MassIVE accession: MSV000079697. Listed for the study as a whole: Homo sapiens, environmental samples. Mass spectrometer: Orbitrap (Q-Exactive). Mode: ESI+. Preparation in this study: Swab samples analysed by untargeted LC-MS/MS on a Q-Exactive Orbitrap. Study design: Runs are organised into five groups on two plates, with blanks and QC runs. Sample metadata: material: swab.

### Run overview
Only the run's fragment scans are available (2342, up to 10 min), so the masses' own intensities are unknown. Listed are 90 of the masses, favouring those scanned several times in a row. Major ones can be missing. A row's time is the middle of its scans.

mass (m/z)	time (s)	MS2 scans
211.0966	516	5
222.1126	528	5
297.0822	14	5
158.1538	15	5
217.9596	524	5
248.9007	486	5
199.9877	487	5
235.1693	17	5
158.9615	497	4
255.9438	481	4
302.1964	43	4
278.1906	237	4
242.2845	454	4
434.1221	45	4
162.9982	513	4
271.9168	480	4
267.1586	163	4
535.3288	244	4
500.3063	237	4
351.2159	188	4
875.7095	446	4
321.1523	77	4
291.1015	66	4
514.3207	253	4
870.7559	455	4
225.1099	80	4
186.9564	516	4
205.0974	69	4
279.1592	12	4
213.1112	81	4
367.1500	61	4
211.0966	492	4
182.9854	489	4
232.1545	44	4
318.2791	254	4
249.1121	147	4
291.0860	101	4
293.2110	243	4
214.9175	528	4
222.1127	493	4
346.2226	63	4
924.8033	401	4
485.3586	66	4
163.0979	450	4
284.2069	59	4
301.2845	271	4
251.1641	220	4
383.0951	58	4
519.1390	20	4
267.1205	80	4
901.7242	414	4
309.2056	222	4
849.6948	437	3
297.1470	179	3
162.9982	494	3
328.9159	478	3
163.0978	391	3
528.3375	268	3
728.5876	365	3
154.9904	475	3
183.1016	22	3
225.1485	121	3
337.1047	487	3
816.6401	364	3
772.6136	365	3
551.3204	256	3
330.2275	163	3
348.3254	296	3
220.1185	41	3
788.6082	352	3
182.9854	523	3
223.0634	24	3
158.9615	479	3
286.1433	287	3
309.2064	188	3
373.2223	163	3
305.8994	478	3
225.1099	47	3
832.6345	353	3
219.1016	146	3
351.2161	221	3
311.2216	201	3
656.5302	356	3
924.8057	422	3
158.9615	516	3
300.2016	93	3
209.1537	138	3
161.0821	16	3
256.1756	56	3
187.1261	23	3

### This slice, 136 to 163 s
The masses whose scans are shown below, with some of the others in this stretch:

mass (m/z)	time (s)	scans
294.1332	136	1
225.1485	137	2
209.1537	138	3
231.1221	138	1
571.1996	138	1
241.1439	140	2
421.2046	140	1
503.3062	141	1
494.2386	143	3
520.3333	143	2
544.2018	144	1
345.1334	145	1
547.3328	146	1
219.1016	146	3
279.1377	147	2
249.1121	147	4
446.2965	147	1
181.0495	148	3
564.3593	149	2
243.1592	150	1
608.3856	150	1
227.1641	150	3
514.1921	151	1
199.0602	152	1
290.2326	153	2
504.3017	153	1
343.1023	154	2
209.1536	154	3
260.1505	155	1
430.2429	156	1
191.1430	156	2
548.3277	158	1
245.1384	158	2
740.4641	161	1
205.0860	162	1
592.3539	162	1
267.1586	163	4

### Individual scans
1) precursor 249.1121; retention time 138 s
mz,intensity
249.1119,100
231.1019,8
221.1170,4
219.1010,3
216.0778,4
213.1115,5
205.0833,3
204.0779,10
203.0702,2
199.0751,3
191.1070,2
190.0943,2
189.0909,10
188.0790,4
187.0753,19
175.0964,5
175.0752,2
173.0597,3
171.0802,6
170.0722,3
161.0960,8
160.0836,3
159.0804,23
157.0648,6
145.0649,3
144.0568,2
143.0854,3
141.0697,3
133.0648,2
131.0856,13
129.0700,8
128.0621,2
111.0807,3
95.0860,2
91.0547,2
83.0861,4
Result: Composition C14H17O4+; not identified further. Possibly formed in the source. Confidence 1.00.
Fragment ions: m/z 249.1119 precursor; m/z 231.1019 C14H15O3+; m/z 221.1170 C13H17O3+; m/z 219.1010 C13H15O3+; m/z 216.0778 C13H12O3+•; m/z 204.0779 C12H12O3+•; m/z 203.0702 C12H11O3+; m/z 199.0751 C13H11O2+; m/z 191.1070 C12H15O2+; m/z 189.0909 C12H13O2+; m/z 187.0753 C12H11O2+; m/z 175.0752 C11H11O2+; m/z 173.0597 C11H9O2+; m/z 171.0802 C12H11O+; m/z 170.0722 C12H10O+•; m/z 161.0960 C11H13O+; m/z 159.0804 C11H11O+; m/z 157.0648 C11H9O+; m/z 145.0649 C10H9O+; m/z 143.0854 C11H11+; m/z 141.0697 C11H9+; m/z 133.0648 C9H9O+; m/z 131.0856 C10H11+; m/z 129.0700 C10H9+; m/z 128.0621 C10H8+•; m/z 111.0807 C7H11O+; m/z 95.0860 C7H11+; m/z 91.0547 C7H7+; m/z 83.0861 C6H11+

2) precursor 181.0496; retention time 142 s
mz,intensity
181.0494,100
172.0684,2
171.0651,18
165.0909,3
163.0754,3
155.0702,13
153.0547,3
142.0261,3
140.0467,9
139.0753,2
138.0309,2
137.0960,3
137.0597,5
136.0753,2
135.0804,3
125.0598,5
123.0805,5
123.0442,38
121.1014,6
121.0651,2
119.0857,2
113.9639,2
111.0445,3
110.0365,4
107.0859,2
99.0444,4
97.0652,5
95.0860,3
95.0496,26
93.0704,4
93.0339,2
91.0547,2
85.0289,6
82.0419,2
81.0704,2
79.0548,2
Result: Composition C9H9O4+; not identified further. Possibly formed in the source. Confidence 1.00.
Fragment ions: m/z 181.0494 precursor; m/z 153.0547 C8H9O3+; m/z 140.0467 C7H8O3+•; m/z 137.0597 C8H9O2+; m/z 125.0598 C7H9O2+; m/z 123.0442 C7H7O2+; m/z 111.0445 C6H7O2+; m/z 110.0365 C6H6O2+•; m/z 99.0444 C5H7O2+; m/z 97.0652 C6H9O+; m/z 95.0496 C6H7O+; m/z 93.0704 C7H9+; m/z 93.0339 C6H5O+; m/z 91.0547 C7H7+; m/z 85.0289 C4H5O2+; m/z 81.0704 C6H9+; m/z 79.0548 C6H7+

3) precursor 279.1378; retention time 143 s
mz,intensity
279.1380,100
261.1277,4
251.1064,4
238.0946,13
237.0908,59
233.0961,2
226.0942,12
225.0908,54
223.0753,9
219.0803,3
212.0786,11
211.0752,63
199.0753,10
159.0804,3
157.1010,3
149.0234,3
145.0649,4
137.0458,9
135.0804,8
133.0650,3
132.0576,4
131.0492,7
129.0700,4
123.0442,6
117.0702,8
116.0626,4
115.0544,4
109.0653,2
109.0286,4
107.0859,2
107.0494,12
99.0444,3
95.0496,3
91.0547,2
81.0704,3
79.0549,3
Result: Composition C19H19O2+; not identified further. Confidence 0.96.
Fragment ions: m/z 279.1380 precursor; m/z 261.1277 C19H17O+; m/z 251.1064 C17H15O2+; m/z 237.0908 C16H13O2+; m/z 225.0908 C15H13O2+; m/z 223.0753 C15H11O2+; m/z 219.0803 C16H11O+; m/z 211.0752 C14H11O2+; m/z 199.0753 C13H11O2+; m/z 159.0804 C11H11O+; m/z 157.1010 C12H13+; m/z 145.0649 C10H9O+; m/z 135.0804 C9H11O+; m/z 133.0650 C9H9O+; m/z 131.0492 C9H7O+; m/z 129.0700 C10H9+; m/z 123.0442 C7H7O2+; m/z 117.0702 C9H9+; m/z 115.0544 C9H7+; m/z 109.0286 C6H5O2+; m/z 107.0494 C7H7O+; m/z 99.0444 C5H7O2+; m/z 95.0496 C6H7O+; m/z 81.0704 C6H9+; m/z 79.0549 C6H7+

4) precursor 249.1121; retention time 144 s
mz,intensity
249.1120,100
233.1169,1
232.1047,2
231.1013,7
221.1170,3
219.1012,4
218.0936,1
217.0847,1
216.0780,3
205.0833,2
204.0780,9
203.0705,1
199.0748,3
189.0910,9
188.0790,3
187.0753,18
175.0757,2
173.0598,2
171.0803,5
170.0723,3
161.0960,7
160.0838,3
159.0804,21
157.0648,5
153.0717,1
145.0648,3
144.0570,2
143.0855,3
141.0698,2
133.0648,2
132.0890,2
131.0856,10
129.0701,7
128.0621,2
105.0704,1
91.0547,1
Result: Composition C14H17O4+; not identified further. Possibly formed in the source. Confidence 1.00.
Fragment ions: m/z 249.1120 precursor; m/z 231.1013 C14H15O3+; m/z 221.1170 C13H17O3+; m/z 219.1012 C13H15O3+; m/z 216.0780 C13H12O3+•; m/z 204.0780 C12H12O3+•; m/z 203.0705 C12H11O3+; m/z 199.0748 C13H11O2+; m/z 189.0910 C12H13O2+; m/z 187.0753 C12H11O2+; m/z 175.0757 C11H11O2+; m/z 173.0598 C11H9O2+; m/z 171.0803 C12H11O+; m/z 170.0723 C12H10O+•; m/z 161.0960 C11H13O+; m/z 159.0804 C11H11O+; m/z 157.0648 C11H9O+; m/z 145.0648 C10H9O+; m/z 144.0570 C10H8O+•; m/z 143.0855 C11H11+; m/z 141.0698 C11H9+; m/z 133.0648 C9H9O+; m/z 131.0856 C10H11+; m/z 129.0701 C10H9+; m/z 128.0621 C10H8+•; m/z 105.0704 C8H9+; m/z 91.0547 C7H7+

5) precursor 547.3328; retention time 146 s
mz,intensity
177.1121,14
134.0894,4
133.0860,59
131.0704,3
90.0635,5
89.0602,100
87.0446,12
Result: Likely dodecaethylene glycol, OCCOCCOCCOCCOCCOCCOCCOCCOCCOCCOCCOCCO (C24H50O13, [M+H]+). Confidence 0.84. Class: Organooxygen compounds.
Ranked candidates for C24H50O13 [M+H]+: dodecaethylene glycol, OCCOCCOCCOCCOCCOCCOCCOCCOCCOCCOCCOCCO, p=0.84; other, p=0.16
Fragment ions: m/z 177.1121 C8H17O4+ (*CCOCCOCCOCCO); m/z 89.0602 C4H9O2+ (*CCOCCO); m/z 87.0446 C4H7O2+

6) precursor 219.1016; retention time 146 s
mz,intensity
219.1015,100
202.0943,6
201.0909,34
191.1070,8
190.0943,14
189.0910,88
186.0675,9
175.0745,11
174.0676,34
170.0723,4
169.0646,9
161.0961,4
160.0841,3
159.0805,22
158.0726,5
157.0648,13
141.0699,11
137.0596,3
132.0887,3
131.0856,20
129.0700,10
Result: Composition C13H15O3+; not identified further. Confidence 1.00.
Fragment ions: m/z 219.1015 precursor; m/z 201.0909 C13H13O2+; m/z 191.1070 C12H15O2+; m/z 189.0910 C12H13O2+; m/z 174.0676 C11H10O2+•; m/z 169.0646 C12H9O+; m/z 161.0961 C11H13O+; m/z 159.0805 C11H11O+; m/z 157.0648 C11H9O+; m/z 141.0699 C11H9+; m/z 131.0856 C10H11+; m/z 129.0700 C10H9+

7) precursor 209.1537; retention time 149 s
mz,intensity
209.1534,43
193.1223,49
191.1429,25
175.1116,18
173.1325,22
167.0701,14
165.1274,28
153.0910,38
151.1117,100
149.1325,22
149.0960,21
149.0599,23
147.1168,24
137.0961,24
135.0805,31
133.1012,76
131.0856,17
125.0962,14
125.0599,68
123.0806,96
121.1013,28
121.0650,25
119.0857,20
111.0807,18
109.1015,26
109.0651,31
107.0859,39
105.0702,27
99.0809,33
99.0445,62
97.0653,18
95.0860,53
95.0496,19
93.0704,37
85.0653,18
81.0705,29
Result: Composition C13H21O2+; not identified further. Confidence 1.00.
Fragment ions: m/z 209.1534 precursor; m/z 193.1223 C12H17O2+; m/z 191.1429 C13H19O+; m/z 175.1116 C12H15O+; m/z 173.1325 C13H17+; m/z 165.1274 C11H17O+; m/z 153.0910 C9H13O2+; m/z 151.1117 C10H15O+; m/z 149.1325 C11H17+; m/z 149.0960 C10H13O+; m/z 147.1168 C11H15+; m/z 137.0961 C9H13O+; m/z 135.0805 C9H11O+; m/z 131.0856 C10H11+; m/z 125.0962 C8H13O+; m/z 125.0599 C7H9O2+; m/z 123.0806 C8H11O+; m/z 121.1013 C9H13+; m/z 121.0650 C8H9O+; m/z 119.0857 C9H11+; m/z 111.0807 C7H11O+; m/z 109.1015 C8H13+; m/z 109.0651 C7H9O+; m/z 107.0859 C8H11+; m/z 105.0702 C8H9+; m/z 99.0809 C6H11O+; m/z 99.0445 C5H7O2+; m/z 97.0653 C6H9O+; m/z 95.0860 C7H11+; m/z 95.0496 C6H7O+; m/z 93.0704 C7H9+; m/z 85.0653 C5H9O+; m/z 81.0705 C6H9+

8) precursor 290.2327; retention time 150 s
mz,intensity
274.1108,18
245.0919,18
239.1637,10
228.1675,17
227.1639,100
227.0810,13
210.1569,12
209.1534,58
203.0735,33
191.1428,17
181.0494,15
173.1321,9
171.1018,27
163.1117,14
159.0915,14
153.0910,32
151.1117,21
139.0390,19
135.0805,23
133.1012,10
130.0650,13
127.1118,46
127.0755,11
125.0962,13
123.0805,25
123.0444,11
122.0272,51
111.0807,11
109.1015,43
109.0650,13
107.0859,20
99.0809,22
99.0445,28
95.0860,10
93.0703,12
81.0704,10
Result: Likely formula C15H28O4 ([M+NH4]+, ion C15H32NO4+). Confidence 0.82.
Fragment ions: m/z 227.1639 C13H23O3+; m/z 209.1534 C13H21O2+; m/z 191.1428 C13H19O+; m/z 173.1321 C13H17+; m/z 153.0910 C9H13O2+; m/z 151.1117 C10H15O+; m/z 135.0805 C9H11O+; m/z 127.1118 C8H15O+; m/z 127.0755 C7H11O2+; m/z 125.0962 C8H13O+; m/z 123.0805 C8H11O+; m/z 123.0444 C7H7O2+; m/z 111.0807 C7H11O+; m/z 109.1015 C8H13+; m/z 109.0650 C7H9O+; m/z 107.0859 C8H11+; m/z 99.0809 C6H11O+; m/z 99.0445 C5H7O2+; m/z 95.0860 C7H11+; m/z 93.0703 C7H9+; m/z 81.0704 C6H9+

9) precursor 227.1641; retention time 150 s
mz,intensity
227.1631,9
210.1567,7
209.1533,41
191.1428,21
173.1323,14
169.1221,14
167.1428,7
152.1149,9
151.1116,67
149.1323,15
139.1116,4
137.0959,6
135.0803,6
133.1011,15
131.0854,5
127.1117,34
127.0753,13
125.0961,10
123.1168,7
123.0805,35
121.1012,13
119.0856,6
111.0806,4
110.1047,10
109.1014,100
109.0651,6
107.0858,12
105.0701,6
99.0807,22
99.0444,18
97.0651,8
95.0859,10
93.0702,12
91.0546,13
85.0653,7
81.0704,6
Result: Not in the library, but it fragments like 7-methylidene-10-oxo-4-propan-2-ylundec-5-enoic acid (C=C(C=CC(CCC(=O)O)C(C)C)CCC(C)=O) offset by -26.0157 = -C2H2. Formula C13H22O3, [M+H]+. The link is tentative.
Fragment ions: m/z 227.1631 precursor; m/z 209.1533 C13H21O2+; m/z 191.1428 C13H19O+; m/z 173.1323 C13H17+; m/z 169.1221 C10H17O2+; m/z 167.1428 C11H19O+; m/z 151.1116 C10H15O+; m/z 149.1323 C11H17+; m/z 139.1116 C9H15O+; m/z 137.0959 C9H13O+; m/z 131.0854 C10H11+; m/z 127.1117 C8H15O+; m/z 127.0753 C7H11O2+; m/z 123.1168 C9H15+; m/z 123.0805 C8H11O+; m/z 121.1012 C9H13+; m/z 119.0856 C9H11+; m/z 111.0806 C7H11O+; m/z 109.1014 C8H13+; m/z 109.0651 C7H9O+; m/z 107.0858 C8H11+; m/z 105.0701 C8H9+; m/z 99.0444 C5H7O2+; m/z 97.0651 C6H9O+; m/z 95.0859 C7H11+; m/z 93.0702 C7H9+; m/z 85.0653 C5H9O+; m/z 81.0704 C6H9+

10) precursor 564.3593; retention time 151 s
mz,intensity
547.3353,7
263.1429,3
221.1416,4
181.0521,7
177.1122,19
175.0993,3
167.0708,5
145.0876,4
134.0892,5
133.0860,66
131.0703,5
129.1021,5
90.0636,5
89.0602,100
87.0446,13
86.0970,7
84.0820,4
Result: Comes out with scan 5, and the two masses fit one molecule, C24H50O13, as [M+H]+ there and [M+NH4]+ here. The ion is then C24H54NO13+.
Fragment ions: m/z 547.3353 C24H51O13+; m/z 177.1122 C8H17O4+; m/z 167.0708 C9H11O3+; m/z 131.0703 C6H11O3+; m/z 89.0602 C4H9O2+; m/z 87.0446 C4H7O2+

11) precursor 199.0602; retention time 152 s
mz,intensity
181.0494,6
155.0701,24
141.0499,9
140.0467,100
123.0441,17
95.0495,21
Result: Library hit: Syringic acid; C9H10O5; [M+H]+; COc1cc(C(=O)O)cc(OC)c1O. Class: Benzene and substituted derivatives.
Fragment ions: m/z 181.0494 C9H9O4+; m/z 155.0701 C8H11O3+; m/z 140.0467 C7H8O3+•; m/z 123.0441 C7H7O2+; m/z 95.0495 C6H7O+

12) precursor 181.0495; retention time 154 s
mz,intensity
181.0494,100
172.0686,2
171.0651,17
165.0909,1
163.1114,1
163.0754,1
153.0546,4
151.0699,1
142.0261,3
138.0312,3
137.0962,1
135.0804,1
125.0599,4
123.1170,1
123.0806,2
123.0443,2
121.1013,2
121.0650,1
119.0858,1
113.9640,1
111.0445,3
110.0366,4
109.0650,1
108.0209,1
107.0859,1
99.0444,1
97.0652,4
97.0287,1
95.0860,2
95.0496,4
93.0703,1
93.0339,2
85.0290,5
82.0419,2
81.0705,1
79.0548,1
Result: Appears at about the same time as scan 11, and together they fit one molecule, C9H10O5, as [M+H]+ there and [M+H-H2O]+ here. [M+H-H2O]+ of C9H10O5; best candidate, uncertain: Syringic acid, COc1cc(C(=O)O)cc(OC)c1O. Confidence 0.57.
Ranked candidates for C9H10O5 [M+H-H2O]+: Syringic acid, COc1cc(C(=O)O)cc(OC)c1O, p=0.57; 3-Hydroxy-4,5-dimethoxybenzoic acid, COc1cc(C(=O)O)cc(O)c1OC, p=0.04; other, p=0.39
Fragment ions: m/z 181.0494 precursor; m/z 153.0546 C8H9O3+; m/z 142.0261 C6H6O4+•; m/z 138.0312 C7H6O3+•; m/z 125.0599 C7H9O2+; m/z 123.0443 C7H7O2+; m/z 111.0445 C6H7O2+; m/z 110.0366 C6H6O2+•; m/z 99.0444 C5H7O2+; m/z 97.0652 C6H9O+; m/z 95.0496 C6H7O+; m/z 93.0703 C7H9+; m/z 93.0339 C6H5O+; m/z 85.0290 C4H5O2+; m/z 81.0705 C6H9+; m/z 79.0548 C6H7+

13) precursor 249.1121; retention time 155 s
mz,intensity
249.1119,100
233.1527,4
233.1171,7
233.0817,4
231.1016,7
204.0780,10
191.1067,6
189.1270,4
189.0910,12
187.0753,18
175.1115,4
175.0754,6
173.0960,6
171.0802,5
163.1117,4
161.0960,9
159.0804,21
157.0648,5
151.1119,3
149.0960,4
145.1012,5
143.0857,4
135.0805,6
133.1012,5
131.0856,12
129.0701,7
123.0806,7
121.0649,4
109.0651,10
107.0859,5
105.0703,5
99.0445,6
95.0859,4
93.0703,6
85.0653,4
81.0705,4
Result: Composition C14H17O4+; not identified further. Confidence 1.00.
Fragment ions: m/z 249.1119 precursor; m/z 233.0817 C13H13O4+; m/z 231.1016 C14H15O3+; m/z 204.0780 C12H12O3+•; m/z 191.1067 C12H15O2+; m/z 189.0910 C12H13O2+; m/z 187.0753 C12H11O2+; m/z 175.1115 C12H15O+; m/z 175.0754 C11H11O2+; m/z 173.0960 C12H13O+; m/z 171.0802 C12H11O+; m/z 163.1117 C11H15O+; m/z 161.0960 C11H13O+; m/z 159.0804 C11H11O+; m/z 157.0648 C11H9O+; m/z 151.1119 C10H15O+; m/z 149.0960 C10H13O+; m/z 145.1012 C11H13+; m/z 143.0857 C11H11+; m/z 135.0805 C9H11O+; m/z 131.0856 C10H11+; m/z 129.0701 C10H9+; m/z 123.0806 C8H11O+; m/z 121.0649 C8H9O+; m/z 109.0651 C7H9O+; m/z 107.0859 C8H11+; m/z 105.0703 C8H9+; m/z 99.0445 C5H7O2+; m/z 95.0859 C7H11+; m/z 93.0703 C7H9+; m/z 85.0653 C5H9O+; m/z 81.0705 C6H9+

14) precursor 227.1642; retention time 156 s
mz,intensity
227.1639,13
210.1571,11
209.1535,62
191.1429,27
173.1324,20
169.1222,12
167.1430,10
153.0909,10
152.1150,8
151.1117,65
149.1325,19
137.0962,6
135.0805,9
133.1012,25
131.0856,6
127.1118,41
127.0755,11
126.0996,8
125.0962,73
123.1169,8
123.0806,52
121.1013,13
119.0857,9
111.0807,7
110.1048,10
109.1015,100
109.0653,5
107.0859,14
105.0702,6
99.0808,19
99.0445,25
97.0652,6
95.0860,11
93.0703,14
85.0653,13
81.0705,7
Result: Composition C13H23O3+; not identified further. Confidence 1.00.
Fragment ions: m/z 227.1639 precursor; m/z 209.1535 C13H21O2+; m/z 191.1429 C13H19O+; m/z 173.1324 C13H17+; m/z 169.1222 C10H17O2+; m/z 167.1430 C11H19O+; m/z 153.0909 C9H13O2+; m/z 151.1117 C10H15O+; m/z 149.1325 C11H17+; m/z 137.0962 C9H13O+; m/z 131.0856 C10H11+; m/z 127.1118 C8H15O+; m/z 127.0755 C7H11O2+; m/z 125.0962 C8H13O+; m/z 123.1169 C9H15+; m/z 123.0806 C8H11O+; m/z 121.1013 C9H13+; m/z 119.0857 C9H11+; m/z 111.0807 C7H11O+; m/z 109.1015 C8H13+; m/z 109.0653 C7H9O+; m/z 107.0859 C8H11+; m/z 105.0702 C8H9+; m/z 99.0808 C6H11O+; m/z 99.0445 C5H7O2+; m/z 97.0652 C6H9O+; m/z 95.0860 C7H11+; m/z 93.0703 C7H9+; m/z 85.0653 C5H9O+; m/z 81.0705 C6H9+

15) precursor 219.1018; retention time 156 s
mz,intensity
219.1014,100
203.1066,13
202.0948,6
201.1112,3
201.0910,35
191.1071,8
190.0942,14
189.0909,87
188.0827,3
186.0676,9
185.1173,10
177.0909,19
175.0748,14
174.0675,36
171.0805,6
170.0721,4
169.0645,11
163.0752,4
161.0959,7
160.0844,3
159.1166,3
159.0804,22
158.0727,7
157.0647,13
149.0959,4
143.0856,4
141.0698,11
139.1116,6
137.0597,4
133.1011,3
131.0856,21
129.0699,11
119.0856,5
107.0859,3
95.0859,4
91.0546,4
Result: Composition C13H15O3+; not identified further. Confidence 1.00.
Fragment ions: m/z 219.1014 precursor; m/z 201.0910 C13H13O2+; m/z 191.1071 C12H15O2+; m/z 189.0909 C12H13O2+; m/z 186.0676 C12H10O2+•; m/z 177.0909 C11H13O2+; m/z 175.0748 C11H11O2+; m/z 174.0675 C11H10O2+•; m/z 171.0805 C12H11O+; m/z 169.0645 C12H9O+; m/z 163.0752 C10H11O2+; m/z 161.0959 C11H13O+; m/z 159.0804 C11H11O+; m/z 157.0647 C11H9O+; m/z 149.0959 C10H13O+; m/z 143.0856 C11H11+; m/z 141.0698 C11H9+; m/z 137.0597 C8H9O2+; m/z 131.0856 C10H11+; m/z 129.0699 C10H9+; m/z 119.0856 C9H11+; m/z 95.0859 C7H11+; m/z 91.0546 C7H7+

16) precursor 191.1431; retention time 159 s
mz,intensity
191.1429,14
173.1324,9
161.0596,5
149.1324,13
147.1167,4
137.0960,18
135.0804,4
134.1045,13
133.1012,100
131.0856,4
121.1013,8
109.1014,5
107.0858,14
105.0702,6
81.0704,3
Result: Composition C13H19O+; not identified further. Confidence 1.00.
Fragment ions: m/z 191.1429 precursor; m/z 173.1324 C13H17+; m/z 149.1324 C11H17+; m/z 137.0960 C9H13O+; m/z 135.0804 C9H11O+; m/z 121.1013 C9H13+; m/z 109.1014 C8H13+; m/z 107.0858 C8H11+; m/z 105.0702 C8H9+

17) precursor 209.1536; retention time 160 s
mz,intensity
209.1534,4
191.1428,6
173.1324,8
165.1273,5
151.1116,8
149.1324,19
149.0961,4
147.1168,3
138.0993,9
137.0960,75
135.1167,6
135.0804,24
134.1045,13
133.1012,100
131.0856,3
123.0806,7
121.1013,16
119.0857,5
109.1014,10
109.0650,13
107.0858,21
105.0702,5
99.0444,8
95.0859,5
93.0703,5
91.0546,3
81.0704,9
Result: Appears at about the same time as scan 9, and the two masses fit one molecule, C13H22O3, as [M+H]+ there and [M+H-H2O]+ here. That would make the ion C13H21O2+.
Fragment ions: m/z 209.1534 precursor; m/z 191.1428 C13H19O+; m/z 173.1324 C13H17+; m/z 165.1273 C11H17O+; m/z 151.1116 C10H15O+; m/z 149.1324 C11H17+; m/z 149.0961 C10H13O+; m/z 137.0960 C9H13O+; m/z 135.1167 C10H15+; m/z 135.0804 C9H11O+; m/z 123.0806 C8H11O+; m/z 121.1013 C9H13+; m/z 119.0857 C9H11+; m/z 109.1014 C8H13+; m/z 109.0650 C7H9O+; m/z 107.0858 C8H11+; m/z 105.0702 C8H9+; m/z 99.0444 C5H7O2+; m/z 95.0859 C7H11+; m/z 93.0703 C7H9+; m/z 81.0704 C6H9+

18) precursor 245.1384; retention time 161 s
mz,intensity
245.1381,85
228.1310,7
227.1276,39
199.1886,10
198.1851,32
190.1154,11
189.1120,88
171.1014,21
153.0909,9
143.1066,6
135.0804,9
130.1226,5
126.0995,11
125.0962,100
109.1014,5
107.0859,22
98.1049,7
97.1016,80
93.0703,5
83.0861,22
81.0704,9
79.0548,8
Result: Composition C12H21O5+; not identified further. Confidence 0.99.
Fragment ions: m/z 245.1381 precursor; m/z 227.1276 C12H19O4+; m/z 189.1120 C9H17O4+; m/z 171.1014 C9H15O3+; m/z 153.0909 C9H13O2+; m/z 143.1066 C8H15O2+; m/z 135.0804 C9H11O+; m/z 125.0962 C8H13O+; m/z 109.1014 C8H13+; m/z 107.0859 C8H11+; m/z 97.1016 C7H13+; m/z 93.0703 C7H9+; m/z 83.0861 C6H11+; m/z 81.0704 C6H9+; m/z 79.0548 C6H7+

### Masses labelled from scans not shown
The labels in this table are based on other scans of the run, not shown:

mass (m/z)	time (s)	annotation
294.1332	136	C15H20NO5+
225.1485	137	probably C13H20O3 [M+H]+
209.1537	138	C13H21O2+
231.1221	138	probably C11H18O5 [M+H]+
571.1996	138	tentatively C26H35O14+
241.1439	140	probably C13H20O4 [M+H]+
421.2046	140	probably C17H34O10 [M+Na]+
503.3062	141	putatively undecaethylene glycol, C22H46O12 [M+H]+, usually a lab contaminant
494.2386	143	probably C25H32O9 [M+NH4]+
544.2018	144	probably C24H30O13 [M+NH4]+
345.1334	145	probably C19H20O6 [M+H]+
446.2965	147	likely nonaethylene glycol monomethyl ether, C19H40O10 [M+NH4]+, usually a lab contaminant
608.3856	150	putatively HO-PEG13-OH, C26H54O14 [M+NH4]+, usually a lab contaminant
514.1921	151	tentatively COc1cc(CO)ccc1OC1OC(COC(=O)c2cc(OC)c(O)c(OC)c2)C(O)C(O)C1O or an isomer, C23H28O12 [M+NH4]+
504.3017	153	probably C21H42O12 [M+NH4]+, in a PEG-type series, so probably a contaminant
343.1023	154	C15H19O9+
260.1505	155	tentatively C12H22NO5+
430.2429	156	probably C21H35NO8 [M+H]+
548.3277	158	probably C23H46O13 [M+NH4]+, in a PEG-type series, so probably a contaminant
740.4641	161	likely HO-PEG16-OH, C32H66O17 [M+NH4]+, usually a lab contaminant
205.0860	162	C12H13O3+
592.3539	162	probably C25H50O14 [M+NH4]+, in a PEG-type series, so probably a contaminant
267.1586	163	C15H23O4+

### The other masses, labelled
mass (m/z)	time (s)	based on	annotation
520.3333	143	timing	probably [M+NH4]+ of the molecule that gives 503.3062 (putatively undecaethylene glycol), usually a lab contaminant
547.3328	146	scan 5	likely dodecaethylene glycol, C24H50O13 [M+H]+, usually a lab contaminant
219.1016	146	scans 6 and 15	C13H15O3+
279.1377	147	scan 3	C19H19O2+
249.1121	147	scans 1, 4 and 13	C14H17O4+
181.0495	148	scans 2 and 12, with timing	probably [M+H-H2O]+ of the molecule that gives 199.0602 (putatively Syringic acid)
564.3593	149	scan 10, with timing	probably [M+NH4]+ of the molecule that gives 547.3328 (likely dodecaethylene glycol), usually a lab contaminant
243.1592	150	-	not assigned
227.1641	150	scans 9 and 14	probably C13H22O3 [M+H]+
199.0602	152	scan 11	putatively Syringic acid, C9H10O5 [M+H]+
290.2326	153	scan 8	probably C15H28O4 [M+NH4]+
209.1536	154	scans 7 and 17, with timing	probably [M+H-H2O]+ of the molecule that gives 227.1641 (C13H22O3)
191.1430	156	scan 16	C13H19O+
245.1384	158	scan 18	C12H21O5+

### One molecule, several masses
- At 141 s, 2 masses probably come from one molecule, putatively undecaethylene glycol (C22H46O12), usually a lab contaminant: 503.3062 [M+H]+ and 520.3333 [M+NH4]+.
- At 146 s, 2 masses probably come from one molecule, likely dodecaethylene glycol (C24H50O13), usually a lab contaminant: 547.3328 [M+H]+ and 564.3593 [M+NH4]+.
- At 150 s, 2 masses probably come from one molecule, C13H22O3: 227.1641 [M+H]+ and 209.1536 [M+H-H2O]+.
- At 152 s, 2 masses probably come from one molecule, putatively Syringic acid (C9H10O5): 199.0602 [M+H]+ and 181.0495 [M+H-H2O]+.